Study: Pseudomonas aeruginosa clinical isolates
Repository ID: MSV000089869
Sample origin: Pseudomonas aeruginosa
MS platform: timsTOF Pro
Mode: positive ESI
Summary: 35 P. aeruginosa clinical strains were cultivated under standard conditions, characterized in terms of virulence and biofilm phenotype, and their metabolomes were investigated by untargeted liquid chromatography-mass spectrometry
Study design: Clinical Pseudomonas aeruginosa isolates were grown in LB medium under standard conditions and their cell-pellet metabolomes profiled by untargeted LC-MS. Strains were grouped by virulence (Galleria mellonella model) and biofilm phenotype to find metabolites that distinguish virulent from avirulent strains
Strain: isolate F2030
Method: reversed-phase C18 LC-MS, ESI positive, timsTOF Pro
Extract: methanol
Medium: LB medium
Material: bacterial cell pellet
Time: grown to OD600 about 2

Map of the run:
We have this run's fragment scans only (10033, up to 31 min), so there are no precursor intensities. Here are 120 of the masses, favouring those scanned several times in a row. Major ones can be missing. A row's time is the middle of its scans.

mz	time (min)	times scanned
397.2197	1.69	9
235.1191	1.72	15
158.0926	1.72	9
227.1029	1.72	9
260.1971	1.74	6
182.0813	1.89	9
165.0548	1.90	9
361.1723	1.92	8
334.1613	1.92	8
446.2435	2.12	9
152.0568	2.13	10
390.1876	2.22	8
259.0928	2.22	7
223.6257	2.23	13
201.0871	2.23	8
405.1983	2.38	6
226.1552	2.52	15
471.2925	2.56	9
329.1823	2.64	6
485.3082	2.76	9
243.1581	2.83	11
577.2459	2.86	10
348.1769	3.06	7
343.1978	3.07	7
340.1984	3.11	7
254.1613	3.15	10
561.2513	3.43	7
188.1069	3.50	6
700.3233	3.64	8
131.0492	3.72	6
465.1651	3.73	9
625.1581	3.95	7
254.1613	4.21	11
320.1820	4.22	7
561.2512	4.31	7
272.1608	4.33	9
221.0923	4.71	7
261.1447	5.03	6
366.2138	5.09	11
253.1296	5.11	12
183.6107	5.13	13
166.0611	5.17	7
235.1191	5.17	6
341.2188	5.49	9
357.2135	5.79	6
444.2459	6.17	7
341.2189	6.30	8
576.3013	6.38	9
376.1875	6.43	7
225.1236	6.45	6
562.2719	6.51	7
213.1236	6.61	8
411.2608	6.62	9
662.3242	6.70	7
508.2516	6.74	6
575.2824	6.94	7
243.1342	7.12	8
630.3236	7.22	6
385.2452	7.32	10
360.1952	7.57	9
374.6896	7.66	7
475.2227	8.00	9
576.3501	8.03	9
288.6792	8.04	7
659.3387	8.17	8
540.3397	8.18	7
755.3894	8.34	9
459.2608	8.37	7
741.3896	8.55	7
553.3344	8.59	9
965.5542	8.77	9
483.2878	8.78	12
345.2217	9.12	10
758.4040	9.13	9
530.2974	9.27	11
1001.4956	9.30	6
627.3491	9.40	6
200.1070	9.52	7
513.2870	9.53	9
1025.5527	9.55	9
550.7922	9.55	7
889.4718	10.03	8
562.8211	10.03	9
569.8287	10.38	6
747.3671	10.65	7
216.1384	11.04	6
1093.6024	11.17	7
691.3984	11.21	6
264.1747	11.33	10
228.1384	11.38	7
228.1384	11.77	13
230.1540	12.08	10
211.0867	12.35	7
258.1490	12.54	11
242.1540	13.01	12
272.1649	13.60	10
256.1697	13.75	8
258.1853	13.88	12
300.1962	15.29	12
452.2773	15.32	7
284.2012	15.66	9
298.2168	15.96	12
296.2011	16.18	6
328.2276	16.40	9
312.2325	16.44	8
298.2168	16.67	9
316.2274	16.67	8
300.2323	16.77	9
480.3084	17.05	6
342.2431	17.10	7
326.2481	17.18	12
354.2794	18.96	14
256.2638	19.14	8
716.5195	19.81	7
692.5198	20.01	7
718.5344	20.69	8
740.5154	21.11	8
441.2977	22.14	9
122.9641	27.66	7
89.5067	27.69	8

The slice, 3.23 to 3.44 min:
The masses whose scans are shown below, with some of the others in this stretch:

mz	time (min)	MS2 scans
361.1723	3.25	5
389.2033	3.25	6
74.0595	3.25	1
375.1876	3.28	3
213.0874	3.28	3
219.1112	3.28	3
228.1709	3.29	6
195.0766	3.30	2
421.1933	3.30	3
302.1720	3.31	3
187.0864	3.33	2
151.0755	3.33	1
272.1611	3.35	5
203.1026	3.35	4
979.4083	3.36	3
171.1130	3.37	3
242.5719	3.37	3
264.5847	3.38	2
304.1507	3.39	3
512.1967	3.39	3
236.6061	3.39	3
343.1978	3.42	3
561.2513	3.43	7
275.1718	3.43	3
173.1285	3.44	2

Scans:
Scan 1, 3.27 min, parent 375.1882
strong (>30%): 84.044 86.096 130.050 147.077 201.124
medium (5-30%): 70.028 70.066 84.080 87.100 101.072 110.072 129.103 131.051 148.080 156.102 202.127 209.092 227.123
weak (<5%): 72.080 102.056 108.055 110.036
[M+H]+ of C15H26N4O7; a weak lead is Asp-Ile-Gln, CCC(C)C(NC(=O)C(N)CC(=O)O)C(=O)NC(CCC(N)=O)C(=O)O or something close to it. Class: Polypeptides.
Annotated peaks: 70.028 C3H4NO+; 70.066 C4H8N+; 72.080 C4H10N+; 84.044 C4H6NO+; 86.096 C5H12N+; 101.072 C4H9N2O+; 108.055 C5H6N3+; 110.036 C4H4N3O+; 110.072 C5H8N3+; 130.050 C5H8NO3+; 147.077 C5H11N2O3+; 156.102 C8H14NO2+; 201.124 C9H17N2O3+; 209.092 C10H13N2O3+; 227.123 C7H19N2O6+
Possible structures for C15H26N4O7 [M+H]+ (probability): Asp-Ile-Gln, CCC(C)C(NC(=O)C(N)CC(=O)O)C(=O)NC(CCC(N)=O)C(=O)O (0.37); not listed (0.63)

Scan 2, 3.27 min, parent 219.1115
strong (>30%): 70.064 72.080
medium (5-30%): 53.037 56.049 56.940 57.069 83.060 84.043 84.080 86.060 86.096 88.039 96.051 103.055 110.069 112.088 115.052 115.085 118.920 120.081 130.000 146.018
Small ions: 120.081 C8H10N+, 103.055 C8H7+, 88.039 C3H6NO2+, 86.096 C5H12N+, 86.060 C4H8NO+, 84.080 C5H10N+, 72.080 C4H10N+. Formula: undetermined. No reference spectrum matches.

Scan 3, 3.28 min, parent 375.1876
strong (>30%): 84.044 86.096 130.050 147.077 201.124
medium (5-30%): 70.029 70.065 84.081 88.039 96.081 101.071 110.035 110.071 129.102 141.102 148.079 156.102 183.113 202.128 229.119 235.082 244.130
[M+H]+ of C15H26N4O7; a weak lead is Asp-Ile-Gln, CCC(C)C(NC(=O)C(N)CC(=O)O)C(=O)NC(CCC(N)=O)C(=O)O or something close to it. Class: Polypeptides.
Annotated peaks: 70.029 C3H4NO+; 70.065 C4H8N+; 84.044 C4H6NO+; 84.081 C5H10N+; 86.096 C5H12N+; 88.039 C3H6NO2+; 96.081 C6H10N+; 101.071 C4H9N2O+; 110.035 C4H4N3O+; 110.071 C5H8N3+; 129.102 C6H13N2O+; 130.050 C5H8NO3+; 141.102 C7H13N2O+; 147.077 C5H11N2O3+; 156.102 C8H14NO2+; 183.113 C9H15N2O2+; 201.124 C9H17N2O3+; 229.119 C10H17N2O4+; 235.082 C9H15O7+
Possible structures for C15H26N4O7 [M+H]+ (probability): Asp-Ile-Gln, CCC(C)C(NC(=O)C(N)CC(=O)O)C(=O)NC(CCC(N)=O)C(=O)O (0.37); not listed (0.63)

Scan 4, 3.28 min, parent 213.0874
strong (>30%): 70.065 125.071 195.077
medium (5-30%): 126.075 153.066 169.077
The ion is C9H13N2O4+. Class: Carboxylic acids and derivatives. Possibly formed in the source.
Annotated peaks: 70.065 C4H8N+; 125.071 C6H9N2O+ (C3H4O3 lost); 153.066 C7H9N2O2+ (C2H4O2 lost); 195.077 C9H11N2O3+ (H2O lost)

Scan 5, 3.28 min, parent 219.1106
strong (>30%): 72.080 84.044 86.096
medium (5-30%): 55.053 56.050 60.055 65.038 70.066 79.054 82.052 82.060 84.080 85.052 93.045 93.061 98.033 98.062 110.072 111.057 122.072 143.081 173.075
Small ions: 93.045 C5H5N2+, 84.080 C5H10N+, 84.044 C4H6NO+, 79.054 C6H7+, 56.050 C3H6N+. Formula: undetermined. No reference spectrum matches.

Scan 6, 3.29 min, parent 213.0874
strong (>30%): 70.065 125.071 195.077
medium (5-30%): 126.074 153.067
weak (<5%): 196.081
The ion is C9H13N2O4+. Possibly formed in the source.
Annotated peaks: 70.065 C4H8N+; 125.071 C6H9N2O+ (C3H4O3 lost); 153.067 C7H9N2O2+ (C2H4O2 lost); 195.077 C9H11N2O3+ (H2O lost)

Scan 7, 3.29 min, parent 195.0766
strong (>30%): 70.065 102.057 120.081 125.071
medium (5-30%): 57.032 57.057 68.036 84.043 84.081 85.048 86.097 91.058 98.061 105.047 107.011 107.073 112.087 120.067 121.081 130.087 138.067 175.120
The ion is C9H11N2O3+.
Annotated peaks: 70.065 C4H8N+; 98.061 C5H8NO+ (C4H3NO2 lost); 107.073 C7H9N+•; 120.081 C8H10N+ (CHNO3 lost); 125.071 C6H9N2O+ (C3H2O2 lost); 138.067 C8H10O2+•

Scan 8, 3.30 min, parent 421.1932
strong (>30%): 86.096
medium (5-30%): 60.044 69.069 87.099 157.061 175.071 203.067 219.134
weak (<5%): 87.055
Likely formula C16H28N4O9 ([M+H]+, ion C16H29N4O9+). Class: Polypeptides.
Annotated peaks: 60.044 C2H6NO+; 69.069 C5H9+; 86.096 C5H12N+; 87.055 C3H7N2O+; 157.061 C6H9N2O3+; 175.071 C6H11N2O4+; 203.067 C7H11N2O5+; 219.134 C9H19N2O4+
Possible structures for C16H28N4O9 [M+H]+ (probability): CCC(C)C(NC(=O)C(CO)NC(=O)C(N)CC(=O)O)C(=O)NC(CO)C(=O)O (in silico) (0.06); CCC(C)C(NC(=O)C(CC(=O)O)NC(=O)C(N)CO)C(=O)NC(CO)C(=O)O (in silico) (0.04); not listed (0.90)

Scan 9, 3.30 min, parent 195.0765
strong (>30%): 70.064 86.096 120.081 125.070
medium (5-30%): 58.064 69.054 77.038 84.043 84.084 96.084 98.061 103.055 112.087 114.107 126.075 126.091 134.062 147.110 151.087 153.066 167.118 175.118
Best ion formula, uncertain: C9H11N2O3+.

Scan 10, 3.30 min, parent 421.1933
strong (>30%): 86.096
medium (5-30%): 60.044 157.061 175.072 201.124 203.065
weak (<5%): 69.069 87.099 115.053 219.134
Likely formula C16H28N4O9 ([M+H]+, ion C16H29N4O9+). Class: Polypeptides.
Annotated peaks: 60.044 C2H6NO+; 86.096 C5H12N+; 115.053 C9H7+; 157.061 C6H9N2O3+; 175.072 C6H11N2O4+; 201.124 C9H17N2O3+; 219.134 C9H19N2O4+
Possible structures for C16H28N4O9 [M+H]+ (probability): CCC(C)C(NC(=O)C(CO)NC(=O)C(N)CC(=O)O)C(=O)NC(CO)C(=O)O (in silico) (0.06); CCC(C)C(NC(=O)C(CC(=O)O)NC(=O)C(N)CO)C(=O)NC(CO)C(=O)O (in silico) (0.04); not listed (0.90)

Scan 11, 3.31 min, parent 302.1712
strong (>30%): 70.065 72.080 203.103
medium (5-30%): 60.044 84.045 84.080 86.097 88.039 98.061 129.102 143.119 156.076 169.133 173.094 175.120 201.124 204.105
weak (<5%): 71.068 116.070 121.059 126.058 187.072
Likely formula C13H23N3O5 ([M+H]+, ion C13H24N3O5+).
Annotated peaks: 60.044 C2H6NO+; 70.065 C4H8N+; 72.080 C4H10N+; 84.045 C4H6NO+; 84.080 C5H10N+; 86.097 C5H12N+; 88.039 C3H6NO2+; 98.061 C5H8NO+; 116.070 C5H10NO2+; 129.102 C6H13N2O+; 143.119 C7H15N2O+; 156.076 C6H10N3O2+; 169.133 C9H17N2O+; 187.072 C7H11N2O4+; 201.124 C9H17N2O3+; 203.103 C8H15N2O4+ (C5H9NO lost)

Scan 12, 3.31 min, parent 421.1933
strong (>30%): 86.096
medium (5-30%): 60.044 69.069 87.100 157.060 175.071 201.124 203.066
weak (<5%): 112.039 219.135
Likely formula C16H28N4O9 ([M+H]+, ion C16H29N4O9+). Class: Polypeptides.
Annotated peaks: 60.044 C2H6NO+; 69.069 C5H9+; 86.096 C5H12N+; 112.039 C5H6NO2+; 157.060 C6H9N2O3+; 175.071 C6H11N2O4+; 201.124 C9H17N2O3+; 203.066 C7H11N2O5+
Possible structures for C16H28N4O9 [M+H]+ (probability): CCC(C)C(NC(=O)C(CO)NC(=O)C(N)CC(=O)O)C(=O)NC(CO)C(=O)O (in silico) (0.06); CCC(C)C(NC(=O)C(CC(=O)O)NC(=O)C(N)CO)C(=O)NC(CO)C(=O)O (in silico) (0.04); not listed (0.90)

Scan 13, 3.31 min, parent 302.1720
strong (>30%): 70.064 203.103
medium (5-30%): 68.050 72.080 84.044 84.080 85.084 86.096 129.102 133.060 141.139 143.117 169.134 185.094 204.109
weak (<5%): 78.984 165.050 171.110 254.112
Likely formula C13H23N3O5 ([M+H]+, ion C13H24N3O5+).
Annotated peaks: 68.050 C4H6N+; 70.064 C4H8N+; 72.080 C4H10N+; 84.044 C4H6NO+; 86.096 C5H12N+; 129.102 C6H13N2O+; 133.060 C4H9N2O3+; 141.139 C8H17N2+; 143.117 C7H15N2O+; 169.134 C9H17N2O+; 203.103 C8H15N2O4+ (C5H9NO lost)

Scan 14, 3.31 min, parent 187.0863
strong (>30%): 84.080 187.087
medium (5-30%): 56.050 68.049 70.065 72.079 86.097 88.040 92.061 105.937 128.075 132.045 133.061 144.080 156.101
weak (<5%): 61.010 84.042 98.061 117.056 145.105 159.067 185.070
Best ion formula, uncertain: C11H11N2O+. A better scan would help confirm this.

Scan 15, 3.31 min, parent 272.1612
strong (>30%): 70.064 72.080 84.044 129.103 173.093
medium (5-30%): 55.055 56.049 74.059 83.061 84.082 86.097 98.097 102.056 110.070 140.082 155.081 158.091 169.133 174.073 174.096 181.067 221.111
Likely formula C12H21N3O4 ([M+H]+, ion C12H22N3O4+). A better scan would help confirm this.
Annotated peaks: 55.055 C4H7+; 56.049 C3H6N+; 72.080 C4H10N+; 83.061 C4H7N2+; 84.044 C4H6NO+; 86.097 C5H12N+; 98.097 C6H12N+; 102.056 C4H8NO2+; 129.103 C6H13N2O+; 140.082 C6H10N3O+; 155.081 C7H11N2O2+; 169.133 C9H17N2O+; 173.093 C7H13N2O3+ (C5H9NO lost)
Possible structures for C12H21N3O4 [M+H]+ (probability): Val-Pro-Gly, CC(C)C(N)C(=O)N1CCCC1C(=O)NCC(=O)O (0.31); Val-Gly-Pro, CC(C)C(N)C(=O)NCC(=O)N1CCCC1C(=O)O (0.06); not listed (0.63)

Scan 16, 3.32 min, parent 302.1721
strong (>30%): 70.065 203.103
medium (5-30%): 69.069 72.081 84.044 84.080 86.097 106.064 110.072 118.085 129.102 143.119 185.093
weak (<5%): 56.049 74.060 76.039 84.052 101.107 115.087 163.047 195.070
Likely formula C13H23N3O5 ([M+H]+, ion C13H24N3O5+).
Annotated peaks: 56.049 C3H6N+; 69.069 C5H9+; 70.065 C4H8N+; 72.081 C4H10N+; 74.060 C3H8NO+; 76.039 C2H6NO2+; 84.044 C4H6NO+; 84.080 C5H10N+; 86.097 C5H12N+; 101.107 C5H13N2+; 106.064 C7H8N+; 110.072 C5H8N3+; 115.087 C5H11N2O+; 118.085 C5H12NO2+; 129.102 C6H13N2O+; 143.119 C7H15N2O+; 185.093 C8H13N2O3+; 203.103 C8H15N2O4+ (C5H9NO lost)

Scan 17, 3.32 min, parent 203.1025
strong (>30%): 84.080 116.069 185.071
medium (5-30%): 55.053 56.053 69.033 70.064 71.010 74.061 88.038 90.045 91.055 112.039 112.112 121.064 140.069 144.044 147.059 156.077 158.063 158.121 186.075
Best ion formula, uncertain: C8H15N2O4+. A better scan would help confirm this.

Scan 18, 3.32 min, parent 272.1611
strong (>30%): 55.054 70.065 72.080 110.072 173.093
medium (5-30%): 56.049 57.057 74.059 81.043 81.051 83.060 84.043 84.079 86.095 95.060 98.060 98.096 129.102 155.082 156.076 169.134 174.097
Best ion formula, uncertain: C12H22N3O4+.
Annotated peaks: 55.054 C4H7+; 56.049 C3H6N+; 70.065 C4H8N+; 83.060 C4H7N2+; 95.060 C5H7N2+; 98.060 C5H8NO+; 98.096 C6H12N+; 110.072 C5H8N3+; 129.102 C6H13N2O+; 155.082 C7H11N2O2+; 169.134 C9H17N2O+; 173.093 C7H13N2O3+ (C5H9NO lost)

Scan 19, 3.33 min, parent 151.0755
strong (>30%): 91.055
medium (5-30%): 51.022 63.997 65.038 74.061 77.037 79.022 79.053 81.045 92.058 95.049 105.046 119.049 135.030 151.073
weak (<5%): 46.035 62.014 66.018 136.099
Likely formula C9H10O2 ([M+H]+, ion C9H11O2+).
Annotated peaks: 51.022 C4H3+; 65.038 C5H5+ (C4H6O2 lost); 91.055 C7H7+ (C2H4O2 lost); 95.049 C6H7O+ (C3H4O lost); 119.049 C8H7O+ (CH4O lost)
Possible structures for C9H10O2 [M+H]+ (probability): 2-Methoxy-4-vinylphenol, C=Cc1ccc(O)c(OC)c1 (0.10); Methyl phenylacetate, COC(=O)Cc1ccccc1 (0.08); not listed (0.82)

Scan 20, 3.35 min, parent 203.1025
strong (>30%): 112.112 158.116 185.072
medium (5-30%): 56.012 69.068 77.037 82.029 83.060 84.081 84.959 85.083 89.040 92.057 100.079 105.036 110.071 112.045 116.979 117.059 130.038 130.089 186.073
Best ion formula, uncertain: C8H15N2O4+. A better scan would help confirm this. Some main peaks are unassigned, so the spectrum may be mixed.

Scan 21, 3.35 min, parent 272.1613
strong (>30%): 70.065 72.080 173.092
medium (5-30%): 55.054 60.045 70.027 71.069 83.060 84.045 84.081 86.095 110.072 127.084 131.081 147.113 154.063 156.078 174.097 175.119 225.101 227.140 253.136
Best ion formula, uncertain: C12H22N3O4+. Class: Carboxylic acids and derivatives.
Annotated peaks: 55.054 C4H7+; 60.045 C2H6NO+; 70.065 C4H8N+; 83.060 C4H7N2+; 84.045 C4H6NO+; 84.081 C5H10N+; 110.072 C5H8N3+; 131.081 C5H11N2O2+; 147.113 C6H15N2O2+; 173.092 C7H13N2O3+ (C5H9NO lost); 227.140 C11H19N2O3+ (CH3NO lost)
Possible structures for C12H21N3O4 [M+H]+ (probability): Val-Pro-Gly, CC(C)C(N)C(=O)N1CCCC1C(=O)NCC(=O)O (0.20); Vazabitide A, CC(C)C(N)C(=O)NC(C(=O)O)C1CC(O)C2CN21 (0.06); not listed (0.74)

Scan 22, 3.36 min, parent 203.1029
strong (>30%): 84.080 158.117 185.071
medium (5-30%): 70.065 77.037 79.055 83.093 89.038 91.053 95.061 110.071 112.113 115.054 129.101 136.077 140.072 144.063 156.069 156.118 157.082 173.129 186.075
Best ion formula, uncertain: C8H15N2O4+.

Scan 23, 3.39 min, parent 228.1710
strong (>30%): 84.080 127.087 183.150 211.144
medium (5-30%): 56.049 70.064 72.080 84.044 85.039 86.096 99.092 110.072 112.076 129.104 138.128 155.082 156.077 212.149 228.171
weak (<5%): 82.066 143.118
The ion is C11H22N3O2+. Class: Carboxylic acids and derivatives.
Annotated peaks: 56.049 C3H6N+; 70.064 C4H8N+; 72.080 C4H10N+; 82.066 C5H8N+; 84.044 C4H6NO+; 84.080 C5H10N+; 85.039 C3H5N2O+; 86.096 C5H12N+; 99.092 C5H11N2+; 110.072 C5H8N3+; 112.076 C6H10NO+; 127.087 C6H11N2O+; 138.128 C9H16N+ (C2H6N2O2 lost); 143.118 C7H15N2O+ (C4H7NO lost); 155.082 C7H11N2O2+ (C4H11N lost); 156.077 C6H10N3O2+ (C5H12 lost); 183.150 C10H19N2O+ (CH3NO lost); 211.144 C11H19N2O2+ (NH3 lost); 228.171 C11H22N3O2+ (precursor)
Possible structures for C11H21N3O2 [M+H]+ (probability): 3-(4-aminobutyl)-6-propan-2-ylpiperazine-2,5-dione, CC(C)C1NC(=O)C(CCCCN)NC1=O (in silico) (0.10); not listed (0.90)

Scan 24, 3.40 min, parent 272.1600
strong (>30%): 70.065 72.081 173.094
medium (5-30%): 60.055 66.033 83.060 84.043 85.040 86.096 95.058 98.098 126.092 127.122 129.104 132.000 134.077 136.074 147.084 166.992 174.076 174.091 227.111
Likely formula C12H21N3O4 ([M+H]+, ion C12H22N3O4+). A better scan would help confirm this.
Annotated peaks: 70.065 C4H8N+; 72.081 C4H10N+; 83.060 C4H7N2+; 85.040 C3H5N2O+; 86.096 C5H12N+; 126.092 C7H12NO+; 174.076 C7H12NO4+ (C5H10N2 lost); 174.091 C11H12NO+
Possible structures for C12H21N3O4 [M+H]+ (probability): Val-Pro-Gly, CC(C)C(N)C(=O)N1CCCC1C(=O)NCC(=O)O (0.31); Val-Gly-Pro, CC(C)C(N)C(=O)NCC(=O)N1CCCC1C(=O)O (0.06); not listed (0.63)

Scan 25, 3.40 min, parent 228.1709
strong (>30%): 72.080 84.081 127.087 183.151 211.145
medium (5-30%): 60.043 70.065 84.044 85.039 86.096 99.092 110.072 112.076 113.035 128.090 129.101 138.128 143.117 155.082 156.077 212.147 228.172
The ion is C11H22N3O2+. Class: Carboxylic acids and derivatives.
Annotated peaks: 60.043 C2H6NO+; 70.065 C4H8N+; 72.080 C4H10N+; 84.044 C4H6NO+; 84.081 C5H10N+; 85.039 C3H5N2O+; 86.096 C5H12N+; 99.092 C5H11N2+; 110.072 C5H8N3+; 112.076 C6H10NO+; 113.035 C4H5N2O2+; 127.087 C6H11N2O+; 138.128 C9H16N+ (C2H6N2O2 lost); 143.117 C7H15N2O+ (C4H7NO lost); 155.082 C7H11N2O2+ (C4H11N lost); 156.077 C6H10N3O2+ (C5H12 lost); 211.145 C11H19N2O2+ (NH3 lost); 228.172 C11H22N3O2+ (precursor)
Possible structures for C11H21N3O2 [M+H]+ (probability): 3-(4-aminobutyl)-6-propan-2-ylpiperazine-2,5-dione, CC(C)C1NC(=O)C(CCCCN)NC1=O (in silico) (0.10); not listed (0.90)

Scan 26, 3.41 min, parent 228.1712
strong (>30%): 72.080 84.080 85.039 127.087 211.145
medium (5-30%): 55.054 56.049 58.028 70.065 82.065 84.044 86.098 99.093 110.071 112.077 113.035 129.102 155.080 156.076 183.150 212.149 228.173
The ion is C11H22N3O2+. Class: Carboxylic acids and derivatives.
Annotated peaks: 55.054 C4H7+; 56.049 C3H6N+; 70.065 C4H8N+; 72.080 C4H10N+; 82.065 C5H8N+; 84.044 C4H6NO+; 84.080 C5H10N+; 85.039 C3H5N2O+; 99.093 C5H11N2+; 110.071 C5H8N3+; 112.077 C6H10NO+; 113.035 C4H5N2O2+; 127.087 C6H11N2O+; 129.102 C6H13N2O+ (C5H9NO lost); 156.076 C6H10N3O2+ (C5H12 lost); 183.150 C10H19N2O+ (CH3NO lost); 211.145 C11H19N2O2+ (NH3 lost); 228.173 C11H22N3O2+ (precursor)
Possible structures for C11H21N3O2 [M+H]+ (probability): 3-(4-aminobutyl)-6-propan-2-ylpiperazine-2,5-dione, CC(C)C1NC(=O)C(CCCCN)NC1=O (in silico) (0.10); not listed (0.90)

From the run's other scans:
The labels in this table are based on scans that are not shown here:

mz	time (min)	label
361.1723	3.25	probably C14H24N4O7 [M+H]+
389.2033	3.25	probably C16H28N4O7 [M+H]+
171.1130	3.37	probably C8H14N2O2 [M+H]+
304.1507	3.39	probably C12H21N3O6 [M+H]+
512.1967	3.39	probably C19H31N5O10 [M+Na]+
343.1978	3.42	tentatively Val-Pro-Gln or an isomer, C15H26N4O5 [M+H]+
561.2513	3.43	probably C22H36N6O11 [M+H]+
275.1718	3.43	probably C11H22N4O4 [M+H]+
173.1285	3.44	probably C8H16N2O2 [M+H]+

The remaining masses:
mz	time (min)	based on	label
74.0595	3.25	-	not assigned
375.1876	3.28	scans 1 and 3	tentatively Asp-Ile-Gln or an isomer, C15H26N4O7 [M+H]+
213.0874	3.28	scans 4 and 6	C9H13N2O4+
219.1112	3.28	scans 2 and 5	not assigned
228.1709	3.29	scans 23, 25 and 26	C11H22N3O2+
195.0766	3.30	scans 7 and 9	C9H11N2O3+
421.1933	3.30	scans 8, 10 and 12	probably C16H28N4O9 [M+H]+
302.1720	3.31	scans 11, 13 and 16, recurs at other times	probably C13H23N3O5 [M+H]+ (perhaps background, or a peak's tail)
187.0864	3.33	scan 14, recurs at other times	tentatively C11H11N2O+ (perhaps background, or a peak's tail)
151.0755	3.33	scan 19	probably C9H10O2 [M+H]+
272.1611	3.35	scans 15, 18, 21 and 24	probably C12H21N3O4 [M+H]+
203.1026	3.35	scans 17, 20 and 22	tentatively C8H15N2O4+
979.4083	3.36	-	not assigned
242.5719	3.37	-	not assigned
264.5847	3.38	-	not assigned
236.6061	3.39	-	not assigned